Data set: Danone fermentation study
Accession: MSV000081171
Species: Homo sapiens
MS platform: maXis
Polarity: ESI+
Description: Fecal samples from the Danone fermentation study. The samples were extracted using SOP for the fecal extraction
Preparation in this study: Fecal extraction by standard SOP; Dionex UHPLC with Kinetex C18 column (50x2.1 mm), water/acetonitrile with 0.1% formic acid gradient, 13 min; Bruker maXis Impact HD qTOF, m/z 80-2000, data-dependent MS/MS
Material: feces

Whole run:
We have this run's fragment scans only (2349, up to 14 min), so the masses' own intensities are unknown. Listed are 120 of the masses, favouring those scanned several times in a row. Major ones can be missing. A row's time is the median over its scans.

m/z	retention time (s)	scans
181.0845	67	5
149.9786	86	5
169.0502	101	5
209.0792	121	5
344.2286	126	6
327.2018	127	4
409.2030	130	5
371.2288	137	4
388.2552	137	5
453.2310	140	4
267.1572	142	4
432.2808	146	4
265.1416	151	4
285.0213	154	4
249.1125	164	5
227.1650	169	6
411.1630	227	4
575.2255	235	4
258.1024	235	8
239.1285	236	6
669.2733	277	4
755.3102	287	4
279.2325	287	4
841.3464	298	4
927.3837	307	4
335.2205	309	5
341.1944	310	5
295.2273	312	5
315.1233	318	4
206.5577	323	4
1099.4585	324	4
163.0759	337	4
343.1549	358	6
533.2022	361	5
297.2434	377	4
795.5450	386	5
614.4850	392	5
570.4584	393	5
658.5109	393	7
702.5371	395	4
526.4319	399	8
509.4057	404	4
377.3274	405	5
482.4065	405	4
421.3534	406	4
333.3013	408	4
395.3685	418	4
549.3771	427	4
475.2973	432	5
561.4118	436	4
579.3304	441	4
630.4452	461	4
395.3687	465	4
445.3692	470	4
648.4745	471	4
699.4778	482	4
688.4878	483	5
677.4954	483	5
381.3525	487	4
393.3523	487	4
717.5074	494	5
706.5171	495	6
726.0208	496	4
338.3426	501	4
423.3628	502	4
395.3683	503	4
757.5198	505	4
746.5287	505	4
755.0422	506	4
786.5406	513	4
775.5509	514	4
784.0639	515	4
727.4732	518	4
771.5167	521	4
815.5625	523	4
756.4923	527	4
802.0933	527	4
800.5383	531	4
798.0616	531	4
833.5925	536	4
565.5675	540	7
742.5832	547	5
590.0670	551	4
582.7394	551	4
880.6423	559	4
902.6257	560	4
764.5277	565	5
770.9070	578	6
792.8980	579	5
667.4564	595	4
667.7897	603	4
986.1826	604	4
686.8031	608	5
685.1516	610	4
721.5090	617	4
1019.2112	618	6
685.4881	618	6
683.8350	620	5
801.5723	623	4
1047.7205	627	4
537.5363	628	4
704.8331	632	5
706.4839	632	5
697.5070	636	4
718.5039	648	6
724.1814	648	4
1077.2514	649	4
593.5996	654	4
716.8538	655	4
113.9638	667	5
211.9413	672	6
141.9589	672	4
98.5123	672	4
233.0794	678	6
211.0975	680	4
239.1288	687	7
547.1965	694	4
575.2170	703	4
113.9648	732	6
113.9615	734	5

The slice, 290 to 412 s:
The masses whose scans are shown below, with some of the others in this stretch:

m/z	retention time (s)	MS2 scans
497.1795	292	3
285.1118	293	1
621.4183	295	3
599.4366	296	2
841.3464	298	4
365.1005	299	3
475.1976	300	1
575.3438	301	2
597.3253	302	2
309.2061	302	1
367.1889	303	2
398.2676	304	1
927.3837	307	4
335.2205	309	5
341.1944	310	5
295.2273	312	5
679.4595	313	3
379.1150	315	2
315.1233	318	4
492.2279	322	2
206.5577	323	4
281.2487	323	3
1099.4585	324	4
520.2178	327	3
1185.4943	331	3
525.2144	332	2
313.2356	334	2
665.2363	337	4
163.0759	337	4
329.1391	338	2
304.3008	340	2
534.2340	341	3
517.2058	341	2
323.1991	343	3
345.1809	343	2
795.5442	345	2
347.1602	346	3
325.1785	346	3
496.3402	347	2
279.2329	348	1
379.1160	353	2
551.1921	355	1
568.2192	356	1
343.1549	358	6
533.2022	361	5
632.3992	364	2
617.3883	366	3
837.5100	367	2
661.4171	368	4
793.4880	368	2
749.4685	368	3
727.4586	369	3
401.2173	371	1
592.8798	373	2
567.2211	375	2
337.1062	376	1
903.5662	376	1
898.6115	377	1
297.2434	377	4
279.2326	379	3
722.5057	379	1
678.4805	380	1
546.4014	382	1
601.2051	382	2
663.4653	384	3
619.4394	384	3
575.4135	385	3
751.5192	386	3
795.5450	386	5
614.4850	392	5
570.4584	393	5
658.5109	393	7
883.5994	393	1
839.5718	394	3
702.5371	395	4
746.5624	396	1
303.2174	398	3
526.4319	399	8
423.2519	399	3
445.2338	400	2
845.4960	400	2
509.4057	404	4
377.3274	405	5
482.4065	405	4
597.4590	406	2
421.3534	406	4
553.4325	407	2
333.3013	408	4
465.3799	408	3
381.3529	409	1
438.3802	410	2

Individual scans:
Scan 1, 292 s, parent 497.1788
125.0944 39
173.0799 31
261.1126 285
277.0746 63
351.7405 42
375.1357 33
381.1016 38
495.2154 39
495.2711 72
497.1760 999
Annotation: Tentative composition C25H30NaO9+. This scan alone may not settle the call.
Peak assignments:
  m/z 125.0944 C6H14NaO+
  m/z 173.0799 C8H13O4+
  m/z 261.1126 C15H17O4+
  m/z 497.1760 C25H30NaO9+ (precursor)

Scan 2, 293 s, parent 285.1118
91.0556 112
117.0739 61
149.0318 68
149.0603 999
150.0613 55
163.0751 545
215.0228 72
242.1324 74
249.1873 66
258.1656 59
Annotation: The ion is C17H17O4+. This scan alone may not settle the call.
Peak assignments:
  m/z 149.0603 C9H9O2+
  m/z 163.0751 C10H11O2+

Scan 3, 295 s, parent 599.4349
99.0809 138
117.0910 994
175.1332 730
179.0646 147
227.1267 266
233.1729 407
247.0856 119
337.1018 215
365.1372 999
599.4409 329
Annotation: Tentative composition C30H63O11+.

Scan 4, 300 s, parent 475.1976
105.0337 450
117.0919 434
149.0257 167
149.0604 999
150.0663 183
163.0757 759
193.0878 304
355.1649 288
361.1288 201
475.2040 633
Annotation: Tentative formulas, best first: C26H27N4O5+, score 0.08.

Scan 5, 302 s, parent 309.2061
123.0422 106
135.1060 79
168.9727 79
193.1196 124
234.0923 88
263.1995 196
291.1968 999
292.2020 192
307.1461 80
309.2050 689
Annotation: Tentative composition C18H29O4+.

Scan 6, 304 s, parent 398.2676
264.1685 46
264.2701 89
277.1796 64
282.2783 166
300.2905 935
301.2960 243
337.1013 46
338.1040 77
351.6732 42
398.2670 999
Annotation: Likely the lipid SPBP 18:0;O3 (C18H40NO6P, [M+H]+).
Peak assignments:
  m/z 300.2905 C18H38NO2+ (loss of H3PO4)
  m/z 398.2670 C18H41NO6P+ (precursor)

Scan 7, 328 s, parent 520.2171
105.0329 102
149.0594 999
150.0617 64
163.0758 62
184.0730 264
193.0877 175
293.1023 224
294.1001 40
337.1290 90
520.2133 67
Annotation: C26H34NO10+; most likely C26H30O10 as [M+NH4]+. No structure assigned. Class: Benzene and substituted derivatives.
Ranked candidates for C26H30O10 [M+NH4]+:
  0.23 O=C(CCC(=O)OCCOCCOC(=O)c1ccccc1)OCCOCCOC(=O)c1ccccc1 (in silico)
  0.77 none of these
Peak assignments:
  m/z 105.0329 C7H5O+
  m/z 149.0594 C9H9O2+
  m/z 163.0758 C10H11O2+
  m/z 193.0877 C14H11N+•
  m/z 293.1023 C15H17O6+
  m/z 337.1290 C17H21O7+
  m/z 520.2133 C26H34NO10+ (precursor)

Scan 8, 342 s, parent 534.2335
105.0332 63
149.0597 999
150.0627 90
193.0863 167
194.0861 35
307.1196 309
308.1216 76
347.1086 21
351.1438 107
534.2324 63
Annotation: The ion is C27H36NO10+. Class: Benzene and substituted derivatives.
Peak assignments:
  m/z 105.0332 C7H5O+
  m/z 149.0597 C9H9O2+
  m/z 193.0863 C11H13O3+
  m/z 307.1196 C19H17NO3+•
  m/z 351.1438 C18H23O7+
  m/z 534.2324 C27H36NO10+ (precursor)

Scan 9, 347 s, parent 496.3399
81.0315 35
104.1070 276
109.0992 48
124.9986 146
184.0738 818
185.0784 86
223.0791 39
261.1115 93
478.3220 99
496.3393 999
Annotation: Level 3: LPC 16:0 | C24H50NO7P | [M+H]+.
Peak assignments:
  m/z 104.1070 C5H14NO+
  m/z 184.0738 C5H15NO4P+
  m/z 496.3393 C24H51NO7P+ (precursor)

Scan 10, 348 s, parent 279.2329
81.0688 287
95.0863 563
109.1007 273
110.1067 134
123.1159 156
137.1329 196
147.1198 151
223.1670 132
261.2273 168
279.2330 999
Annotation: The ion is C18H31O2+.
Peak assignments:
  m/z 81.0688 C6H9+
  m/z 95.0863 C7H11+
  m/z 109.1007 C8H13+
  m/z 123.1159 C9H15+
  m/z 137.1329 C10H17+
  m/z 279.2330 C18H31O2+ (precursor)

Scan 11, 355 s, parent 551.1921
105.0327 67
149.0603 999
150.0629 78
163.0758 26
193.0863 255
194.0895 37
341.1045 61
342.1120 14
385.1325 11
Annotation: C30H31O10+; most likely C30H30O10 as [M+H]+. No structure assigned. Class: Benzene and substituted derivatives.
Ranked candidates for C30H30O10 [M+H]+:
  0.22 O=C(OCCOCCOC(=O)c1ccccc1C(=O)OCCOCCOC(=O)c1ccccc1)c1ccccc1 (in silico)
  0.78 none of these
Peak assignments:
  m/z 105.0327 C7H5O+
  m/z 149.0603 C9H9O2+
  m/z 193.0863 C11H13O3+

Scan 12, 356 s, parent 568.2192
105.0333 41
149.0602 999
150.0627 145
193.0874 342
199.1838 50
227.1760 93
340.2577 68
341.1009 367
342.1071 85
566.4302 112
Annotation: Comes out with scan 11, and together they fit one molecule, C30H30O10, as [M+H]+ there and [M+NH4]+ here. The ion is then C30H34NO10+.
Peak assignments:
  m/z 105.0333 C7H5O+
  m/z 149.0602 C9H9O2+
  m/z 193.0874 C14H11N+•
  m/z 341.1009 C19H17O6+

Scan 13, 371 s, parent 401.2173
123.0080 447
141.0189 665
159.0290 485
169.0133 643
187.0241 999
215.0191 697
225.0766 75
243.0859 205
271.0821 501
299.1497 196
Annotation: C20H33O8+; most likely C20H32O8 as [M+H]+. No structure assigned. Class: Carboxylic acids and derivatives.
Peak assignments:
  m/z 141.0189 C6H5O4+
  m/z 159.0290 C6H7O5+
  m/z 169.0133 C7H5O5+
  m/z 187.0241 C7H7O6+
  m/z 215.0191 C8H7O7+
  m/z 225.0766 C11H13O5+
  m/z 243.0859 C11H15O6+
  m/z 271.0821 C12H15O7+
  m/z 299.1497 C15H23O6+

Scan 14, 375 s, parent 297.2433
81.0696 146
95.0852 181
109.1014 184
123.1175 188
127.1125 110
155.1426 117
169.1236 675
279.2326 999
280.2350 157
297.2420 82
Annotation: The ion is C18H33O3+.
Peak assignments:
  m/z 81.0696 C6H9+
  m/z 95.0852 C7H11+
  m/z 109.1014 C8H13+
  m/z 123.1175 C9H15+
  m/z 127.1125 C8H15O+
  m/z 155.1426 C10H19O+
  m/z 279.2326 C18H31O2+ (loss of H2O)
  m/z 297.2420 C18H33O3+ (precursor)

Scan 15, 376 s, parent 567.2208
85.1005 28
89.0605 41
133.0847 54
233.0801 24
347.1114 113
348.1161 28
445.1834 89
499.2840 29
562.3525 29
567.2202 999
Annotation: Tentatively 10-Deacetylbaccatin III, CC(=O)OC12COC1CC(O)C1(C)C(=O)C(O)C3=C(C)C(O)CC(O)(C(OC(=O)c4ccccc4)C21)C3(C)C or a related isomer (C29H36O10, [M+Na]+).
Ranked candidates for C29H36O10 [M+Na]+:
  0.50 10-Deacetylbaccatin III, CC(=O)OC12COC1CC(O)C1(C)C(=O)C(O)C3=C(C)C(O)CC(O)(C(OC(=O)c4ccccc4)C21)C3(C)C
  0.05 C=C(C)C12OC3(C)OC1C1C(O)C(C)(O)C(O)C4(O)C(O)C(C)=CC4C1(O3)C(C)C2OC(=O)c1ccccc1
  0.45 none of these
Peak assignments:
  m/z 85.1005 C6H13+
  m/z 89.0605 C4H9O2+
  m/z 233.0801 C13H13O4+
  m/z 567.2202 C29H36NaO10+ (precursor)

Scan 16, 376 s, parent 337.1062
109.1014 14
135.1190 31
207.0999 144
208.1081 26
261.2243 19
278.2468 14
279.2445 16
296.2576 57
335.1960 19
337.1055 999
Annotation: Tentative composition C18H18NaO5+. Another ion of the same compound would help confirm this.

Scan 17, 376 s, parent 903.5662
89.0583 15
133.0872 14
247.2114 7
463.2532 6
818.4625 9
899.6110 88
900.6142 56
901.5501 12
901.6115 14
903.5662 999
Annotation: Tentative composition C45H84NaO16+. Another ion of the same compound would help confirm this.

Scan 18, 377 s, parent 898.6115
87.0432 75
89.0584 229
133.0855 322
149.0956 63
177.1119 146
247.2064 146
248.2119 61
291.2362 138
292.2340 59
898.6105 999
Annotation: C45H88NO16+; most likely C45H84O16 as [M+NH4]+. No structure assigned.
Ranked candidates for C45H84O16 [M+NH4]+:
  0.19 CCCCCCCCCc1ccc(OCCOCCOCCOCCOCCOCCOCCOCCOCCOCCOCCOCCOCCOCCOCCO)cc1
  0.11 CCCCCCC(C)(C)c1ccc(OCCOCCOCCOCCOCCOCCOCCOCCOCCOCCOCCOCCOCCOCCOCCO)cc1
  0.70 none of these
Peak assignments:
  m/z 87.0432 C4H7O2+
  m/z 133.0855 C6H13O3+
  m/z 149.0956 C10H13O+
  m/z 177.1119 C8H17O4+
  m/z 247.2064 C17H27O+
  m/z 898.6105 C45H88NO16+ (precursor)

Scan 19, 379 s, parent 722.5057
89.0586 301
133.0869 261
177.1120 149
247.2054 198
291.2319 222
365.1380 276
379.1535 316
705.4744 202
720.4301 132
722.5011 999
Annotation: The ion is C37H72NO12+.

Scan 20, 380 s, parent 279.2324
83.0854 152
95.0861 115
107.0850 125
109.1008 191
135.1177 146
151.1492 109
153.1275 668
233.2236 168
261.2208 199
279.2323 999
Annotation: The ion is C18H31O2+.
Peak assignments:
  m/z 83.0854 C6H11+
  m/z 95.0861 C7H11+
  m/z 107.0850 C8H11+
  m/z 109.1008 C8H13+
  m/z 153.1275 C10H17O+
  m/z 261.2208 C18H29O+ (loss of H2O)
  m/z 279.2323 C18H31O2+ (precursor)

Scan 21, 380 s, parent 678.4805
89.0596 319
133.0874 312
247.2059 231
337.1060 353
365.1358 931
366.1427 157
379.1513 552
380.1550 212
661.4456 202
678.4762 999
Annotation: Small ions: 89.0596 C4H9O2+.

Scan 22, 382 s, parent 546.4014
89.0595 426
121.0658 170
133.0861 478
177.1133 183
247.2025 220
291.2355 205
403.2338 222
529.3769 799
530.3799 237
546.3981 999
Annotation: The ion is C29H56NO8+. This scan alone may not settle the call.

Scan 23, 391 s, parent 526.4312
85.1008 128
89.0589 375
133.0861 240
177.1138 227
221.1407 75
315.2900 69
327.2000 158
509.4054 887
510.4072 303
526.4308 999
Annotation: The ion is C27H60NO8+. Class: Organooxygen compounds.
Peak assignments:
  m/z 85.1008 C6H13+
  m/z 327.2000 C14H31O8+
  m/z 509.4054 C27H57O8+ (loss of NH3)
  m/z 526.4308 C27H60NO8+ (precursor)

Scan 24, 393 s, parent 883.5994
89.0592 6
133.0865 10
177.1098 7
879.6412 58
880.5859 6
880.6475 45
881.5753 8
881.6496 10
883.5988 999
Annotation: Small ions: 133.0865 C6H13O3+, 89.0592 C4H9O2+.

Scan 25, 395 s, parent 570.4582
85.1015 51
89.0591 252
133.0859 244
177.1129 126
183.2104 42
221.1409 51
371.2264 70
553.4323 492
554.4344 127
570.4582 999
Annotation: C29H64NO9+; most likely C29H60O9 as [M+NH4]+. No structure assigned. Class: Organooxygen compounds.
Ranked candidates for C29H60O9 [M+NH4]+:
  0.33 CCCCCCCCCCCCCOCCOCCOCCOCCOCCOCCOCCOCCO
  0.07 CC(C)CCCCCCCCCCOCCOCCOCCOCCOCCOCCOCCOCCO
  0.60 none of these
Peak assignments:
  m/z 85.1015 C6H13+
  m/z 89.0591 C4H9O2+
  m/z 133.0859 C6H13O3+
  m/z 183.2104 C13H27+
  m/z 221.1409 C13H19NO2+•
  m/z 371.2264 C16H35O9+
  m/z 553.4323 C29H61O9+ (loss of NH3)
  m/z 570.4582 C29H64NO9+ (precursor)

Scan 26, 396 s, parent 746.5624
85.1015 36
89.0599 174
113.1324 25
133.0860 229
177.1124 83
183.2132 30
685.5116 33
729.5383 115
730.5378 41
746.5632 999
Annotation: C37H80NO13+; most likely C37H76O13 as [M+NH4]+. No structure assigned. Class: Organooxygen compounds.
Ranked candidates for C37H76O13 [M+NH4]+:
  0.34 CCCCCCCCCCCCCOCCOCCOCCOCCOCCOCCOCCOCCOCCOCCOCCOCCO
  0.06 CC(C)CCCCCCCCCCOCCOCCOCCOCCOCCOCCOCCOCCOCCOCCOCCOCCO
  0.60 none of these
Peak assignments:
  m/z 85.1015 C6H13+
  m/z 89.0599 C4H9O2+
  m/z 113.1324 C8H17+
  m/z 133.0860 C6H13O3+
  m/z 177.1124 C8H17O4+
  m/z 685.5116 C35H73O12+ (loss of C2H7NO)
  m/z 729.5383 C37H77O13+ (loss of NH3)
  m/z 746.5632 C37H80NO13+ (precursor)

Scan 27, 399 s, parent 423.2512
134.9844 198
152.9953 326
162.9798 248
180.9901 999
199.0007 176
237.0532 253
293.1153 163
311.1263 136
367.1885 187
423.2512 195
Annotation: [M+H]+ of C20H39O7P, probably dibutyl 2-dibutoxyphosphorylbutanedioate, CCCCOC(=O)CC(C(=O)OCCCC)P(=O)(OCCCC)OCCCC.
Ranked candidates for C20H39O7P [M+H]+:
  0.76 dibutyl 2-dibutoxyphosphorylbutanedioate, CCCCOC(=O)CC(C(=O)OCCCC)P(=O)(OCCCC)OCCCC
  0.24 none of these
Peak assignments:
  m/z 134.9844 C3H4O4P+
  m/z 152.9953 C3H6O5P+
  m/z 162.9798 C4H4O5P+
  m/z 180.9901 C4H6O6P+
  m/z 199.0007 C4H8O7P+
  m/z 237.0532 C8H14O6P+
  m/z 293.1153 C12H22O6P+
  m/z 311.1263 C12H24O7P+
  m/z 367.1885 C16H32O7P+ (loss of C4H8)
  m/z 423.2512 C20H40O7P+ (precursor)

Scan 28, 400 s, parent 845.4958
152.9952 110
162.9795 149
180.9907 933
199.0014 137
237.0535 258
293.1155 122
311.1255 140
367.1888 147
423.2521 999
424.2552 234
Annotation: Elutes with scan 27, and together they fit one molecule, C20H39O7P, as [M+H]+ there and [2M+H]+ here. The ion is then C40H79O14P2+.
Peak assignments:
  m/z 152.9952 C3H6O5P+
  m/z 162.9795 C4H4O5P+
  m/z 237.0535 C15H9O3+
  m/z 311.1255 C12H24O7P+

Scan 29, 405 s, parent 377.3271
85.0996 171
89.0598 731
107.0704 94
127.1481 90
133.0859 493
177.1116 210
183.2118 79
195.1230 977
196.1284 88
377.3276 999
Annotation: C21H45O5+; most likely C21H44O5 as [M+H]+. No structure assigned. Class: Organooxygen compounds.
Ranked candidates for C21H44O5 [M+H]+:
  0.43 2-[2-[2-(2-tridecoxyethoxy)ethoxy]ethoxy]ethanol, CCCCCCCCCCCCCOCCOCCOCCOCCO
  0.05 2-[2-[2-[2-(11-methyldodecoxy)ethoxy]ethoxy]ethoxy]ethanol, CC(C)CCCCCCCCCCOCCOCCOCCOCCO
  0.52 none of these
Peak assignments:
  m/z 107.0704 C4H11O3+
  m/z 127.1481 C9H19+
  m/z 195.1230 C8H19O5+
  m/z 377.3276 C21H45O5+ (precursor)

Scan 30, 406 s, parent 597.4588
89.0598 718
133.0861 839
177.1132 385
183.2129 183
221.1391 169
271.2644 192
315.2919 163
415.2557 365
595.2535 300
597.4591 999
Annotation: C31H65O10+; most likely C31H64O10 as [M+H]+. No structure assigned.
Ranked candidates for C31H64O10 [M+H]+:
  0.35 CCCCCCCCCCCCCOCCOCCOCCOCCOCCOCCOCCOCCOCCO
  0.04 CCCCCCCCCCC(C)COCCOCCOCCOCCOCCOCCOCCOCCOCCO
  0.04 CC(C)CCCCCCCCCCOCCOCCOCCOCCOCCOCCOCCOCCOCCO
  0.03 CCCCCCCC(CCCCC)OCCOCCOCCOCCOCCOCCOCCOCCOCCO
  0.54 none of these
Peak assignments:
  m/z 89.0598 C4H9O2+
  m/z 133.0861 C6H13O3+
  m/z 221.1391 C10H21O5+
  m/z 271.2644 C17H35O2+
  m/z 597.4591 C31H65O10+ (precursor)

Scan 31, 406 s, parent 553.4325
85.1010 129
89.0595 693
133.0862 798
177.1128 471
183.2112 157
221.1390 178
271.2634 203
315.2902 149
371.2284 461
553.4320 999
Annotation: C29H61O9+; most likely C29H60O9 as [M+H]+. No structure assigned. Class: Organooxygen compounds.
Ranked candidates for C29H60O9 [M+H]+:
  0.36 CCCCCCCCCCCCCOCCOCCOCCOCCOCCOCCOCCOCCO
  0.05 CC(C)CCCCCCCCCCOCCOCCOCCOCCOCCOCCOCCOCCO
  0.59 none of these
Peak assignments:
  m/z 85.1010 C6H13+
  m/z 89.0595 C4H9O2+
  m/z 133.0862 C6H13O3+
  m/z 177.1128 C8H17O4+
  m/z 183.2112 C13H27+
  m/z 221.1390 C10H21O5+
  m/z 271.2634 C17H35O2+
  m/z 315.2902 C19H39O3+
  m/z 371.2284 C16H35O9+
  m/z 553.4320 C29H61O9+ (precursor)

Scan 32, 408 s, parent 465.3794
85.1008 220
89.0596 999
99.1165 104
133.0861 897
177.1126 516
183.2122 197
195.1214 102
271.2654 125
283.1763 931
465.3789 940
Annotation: C25H53O7+; most likely C25H52O7 as [M+H]+. No structure assigned.
Ranked candidates for C25H52O7 [M+H]+:
  0.34 CCCCCCCCCCCCCOCCOCCOCCOCCOCCOCCO
  0.13 CC(C)CCCCCCCCCCOCCOCCOCCOCCOCCOCCO
  0.53 none of these
Peak assignments:
  m/z 85.1008 C6H13+
  m/z 99.1165 C7H15+
  m/z 195.1214 C8H19O5+
  m/z 283.1763 C12H27O7+
  m/z 465.3789 C25H53O7+ (precursor)

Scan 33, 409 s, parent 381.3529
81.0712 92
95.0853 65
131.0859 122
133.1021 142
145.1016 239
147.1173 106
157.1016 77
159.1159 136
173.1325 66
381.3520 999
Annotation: The ion is C28H45+. Class: Steroids and steroid derivatives.
Peak assignments:
  m/z 95.0853 C7H11+
  m/z 131.0859 C10H11+
  m/z 145.1016 C11H13+
  m/z 147.1173 C11H15+
  m/z 157.1016 C12H13+
  m/z 159.1159 C12H15+
  m/z 173.1325 C13H17+
  m/z 381.3520 C28H45+ (precursor)

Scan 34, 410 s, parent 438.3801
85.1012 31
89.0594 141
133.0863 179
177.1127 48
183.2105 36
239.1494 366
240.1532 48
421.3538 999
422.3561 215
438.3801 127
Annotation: C23H52NO6+; most likely C23H48O6 as [M+NH4]+. No structure assigned.
Ranked candidates for C23H48O6 [M+NH4]+:
  0.37 2-[2-[2-[2-(2-tridecoxyethoxy)ethoxy]ethoxy]ethoxy]ethanol, CCCCCCCCCCCCCOCCOCCOCCOCCOCCO
  0.03 CCCCCCCCCCC(C)COCCOCCOCCOCCOCCO (in silico)
  0.60 none of these
Peak assignments:
  m/z 239.1494 C10H23O6+
  m/z 421.3538 C23H49O6+ (loss of NH3)
  m/z 438.3801 C23H52NO6+ (precursor)

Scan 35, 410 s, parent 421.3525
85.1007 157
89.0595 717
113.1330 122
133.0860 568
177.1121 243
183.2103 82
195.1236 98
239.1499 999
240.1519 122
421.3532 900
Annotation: Comes out with scan 34, and together they fit one molecule, C23H48O6, as [M+NH4]+ there and [M+H]+ here. That would make the ion C23H49O6+.
Peak assignments:
  m/z 85.1007 C6H13+
  m/z 113.1330 C8H17+
  m/z 183.2103 C13H27+
  m/z 195.1236 C8H19O5+
  m/z 239.1499 C10H23O6+
  m/z 421.3532 C23H49O6+ (precursor)

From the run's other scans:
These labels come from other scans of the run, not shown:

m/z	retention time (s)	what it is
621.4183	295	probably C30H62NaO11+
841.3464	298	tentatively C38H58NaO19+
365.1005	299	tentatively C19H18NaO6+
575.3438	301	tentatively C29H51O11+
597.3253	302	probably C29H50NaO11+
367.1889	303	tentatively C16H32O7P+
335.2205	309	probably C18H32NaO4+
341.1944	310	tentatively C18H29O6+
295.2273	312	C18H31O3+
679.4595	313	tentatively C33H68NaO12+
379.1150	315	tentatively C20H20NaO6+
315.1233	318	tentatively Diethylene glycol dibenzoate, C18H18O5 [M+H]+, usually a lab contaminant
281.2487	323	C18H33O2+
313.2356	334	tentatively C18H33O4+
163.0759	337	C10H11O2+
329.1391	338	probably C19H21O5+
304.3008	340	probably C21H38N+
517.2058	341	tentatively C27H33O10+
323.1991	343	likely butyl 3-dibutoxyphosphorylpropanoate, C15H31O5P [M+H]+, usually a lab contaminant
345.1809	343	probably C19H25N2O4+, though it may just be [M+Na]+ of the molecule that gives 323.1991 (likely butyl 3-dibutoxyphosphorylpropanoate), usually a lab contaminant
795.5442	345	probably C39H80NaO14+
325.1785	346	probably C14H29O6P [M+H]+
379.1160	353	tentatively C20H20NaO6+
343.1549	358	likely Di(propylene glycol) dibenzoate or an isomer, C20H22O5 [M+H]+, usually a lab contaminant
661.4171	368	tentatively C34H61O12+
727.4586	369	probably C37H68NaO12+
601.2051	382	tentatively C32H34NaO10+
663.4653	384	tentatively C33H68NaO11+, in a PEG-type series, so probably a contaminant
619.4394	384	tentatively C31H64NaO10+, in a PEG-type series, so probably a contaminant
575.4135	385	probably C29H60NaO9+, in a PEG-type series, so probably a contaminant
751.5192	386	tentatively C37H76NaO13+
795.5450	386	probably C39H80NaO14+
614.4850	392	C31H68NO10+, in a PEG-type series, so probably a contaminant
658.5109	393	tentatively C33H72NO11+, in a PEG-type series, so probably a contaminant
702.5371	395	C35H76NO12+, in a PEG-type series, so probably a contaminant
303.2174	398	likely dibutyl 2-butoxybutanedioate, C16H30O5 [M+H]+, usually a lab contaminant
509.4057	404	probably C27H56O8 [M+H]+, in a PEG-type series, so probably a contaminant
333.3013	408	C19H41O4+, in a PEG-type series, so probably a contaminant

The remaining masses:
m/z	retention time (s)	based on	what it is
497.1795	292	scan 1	tentatively C25H30NaO9+
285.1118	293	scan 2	probably C17H17O4+
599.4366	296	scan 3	tentatively C30H63O11+
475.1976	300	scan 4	no label
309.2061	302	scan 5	tentatively C18H29O4+
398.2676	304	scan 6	likely SPBP 18:0;O3, C18H40NO6P [M+H]+
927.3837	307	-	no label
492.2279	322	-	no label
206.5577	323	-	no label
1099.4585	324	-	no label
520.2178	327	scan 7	probably C26H30O10 [M+NH4]+
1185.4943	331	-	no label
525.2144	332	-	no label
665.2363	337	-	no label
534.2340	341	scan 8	C27H36NO10+
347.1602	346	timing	probably [M+Na]+ of the molecule that gives 325.1785 (C14H29O6P)
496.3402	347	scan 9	LPC 16:0, C24H50NO7P [M+H]+
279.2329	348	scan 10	C18H31O2+
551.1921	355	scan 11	probably C30H30O10 [M+H]+
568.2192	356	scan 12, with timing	probably [M+NH4]+ of the molecule that gives 551.1921 (C30H30O10)
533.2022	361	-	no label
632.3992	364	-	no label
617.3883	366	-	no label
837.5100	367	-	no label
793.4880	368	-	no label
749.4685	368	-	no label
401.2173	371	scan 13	probably C20H32O8 [M+H]+
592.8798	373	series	probably a PEG-type polymer or detergent, in a series with steps of C2H4O
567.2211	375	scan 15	tentatively 10-Deacetylbaccatin III or an isomer, C29H36O10 [M+Na]+
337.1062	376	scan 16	tentatively C18H18NaO5+
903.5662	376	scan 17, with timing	probably [M+Na]+ of the molecule that gives 898.6115 (C45H84O16)
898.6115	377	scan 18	probably C45H84O16 [M+NH4]+
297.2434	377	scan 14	C18H33O3+
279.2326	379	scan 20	C18H31O2+
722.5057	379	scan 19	probably C37H72NO12+, in a PEG-type series, so probably a contaminant
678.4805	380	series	probably a PEG-type polymer or detergent, in a series with steps of C2H4O
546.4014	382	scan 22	probably C29H56NO8+, in a PEG-type series, so probably a contaminant
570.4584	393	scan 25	probably C29H60O9 [M+NH4]+, in a PEG-type series, so probably a contaminant
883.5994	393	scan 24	no label
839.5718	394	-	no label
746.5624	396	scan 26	probably C37H76O13 [M+NH4]+, in a PEG-type series, so probably a contaminant
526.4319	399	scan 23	C27H60NO8+, in a PEG-type series, so probably a contaminant
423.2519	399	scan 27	likely dibutyl 2-dibutoxyphosphorylbutanedioate, C20H39O7P [M+H]+, usually a lab contaminant
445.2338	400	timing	probably [M+Na]+ of the molecule that gives 423.2519 (likely dibutyl 2-dibutoxyphosphorylbutanedioate), usually a lab contaminant
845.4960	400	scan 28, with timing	probably [2M+H]+ of the molecule that gives 423.2519 (likely dibutyl 2-dibutoxyphosphorylbutanedioate), usually a lab contaminant
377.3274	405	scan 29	probably C21H44O5 [M+H]+, in a PEG-type series, so probably a contaminant
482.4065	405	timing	probably [M+NH4]+ of the molecule that gives 465.3799 (C25H52O7), in a PEG-type series, so probably a contaminant
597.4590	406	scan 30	probably C31H64O10 [M+H]+, in a PEG-type series, so probably a contaminant
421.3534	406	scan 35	probably C23H48O6 [M+H]+, in a PEG-type series, so probably a contaminant
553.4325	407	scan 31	probably C29H60O9 [M+H]+, in a PEG-type series, so probably a contaminant
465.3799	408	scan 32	probably C25H52O7 [M+H]+, in a PEG-type series, so probably a contaminant
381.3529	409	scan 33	C28H45+
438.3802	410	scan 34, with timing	probably [M+NH4]+ of the molecule that gives 421.3534 (C23H48O6), in a PEG-type series, so probably a contaminant

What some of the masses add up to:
- At 346 s, 2 masses probably come from one molecule, C14H29O6P: 325.1785 [M+H]+ and 347.1602 [M+Na]+.
- At 355 s, 2 masses probably come from one molecule, C30H30O10: 551.1921 [M+H]+ and 568.2192 [M+NH4]+.
- At 377 s, 2 masses probably come from one molecule, C45H84O16: 898.6115 [M+NH4]+ and 903.5662 [M+Na]+.
- At 399 s, 3 masses probably come from one molecule, likely dibutyl 2-dibutoxyphosphorylbutanedioate (C20H39O7P), usually a lab contaminant: 423.2519 [M+H]+, 445.2338 [M+Na]+ and 845.4960 [2M+H]+.
- At 406 s, 2 masses probably come from one molecule, C23H48O6, in a PEG-type series, so probably a contaminant: 421.3534 [M+H]+ and 438.3802 [M+NH4]+.
- At 408 s, 2 masses probably come from one molecule, C25H52O7, in a PEG-type series, so probably a contaminant: 465.3799 [M+H]+ and 482.4065 [M+NH4]+.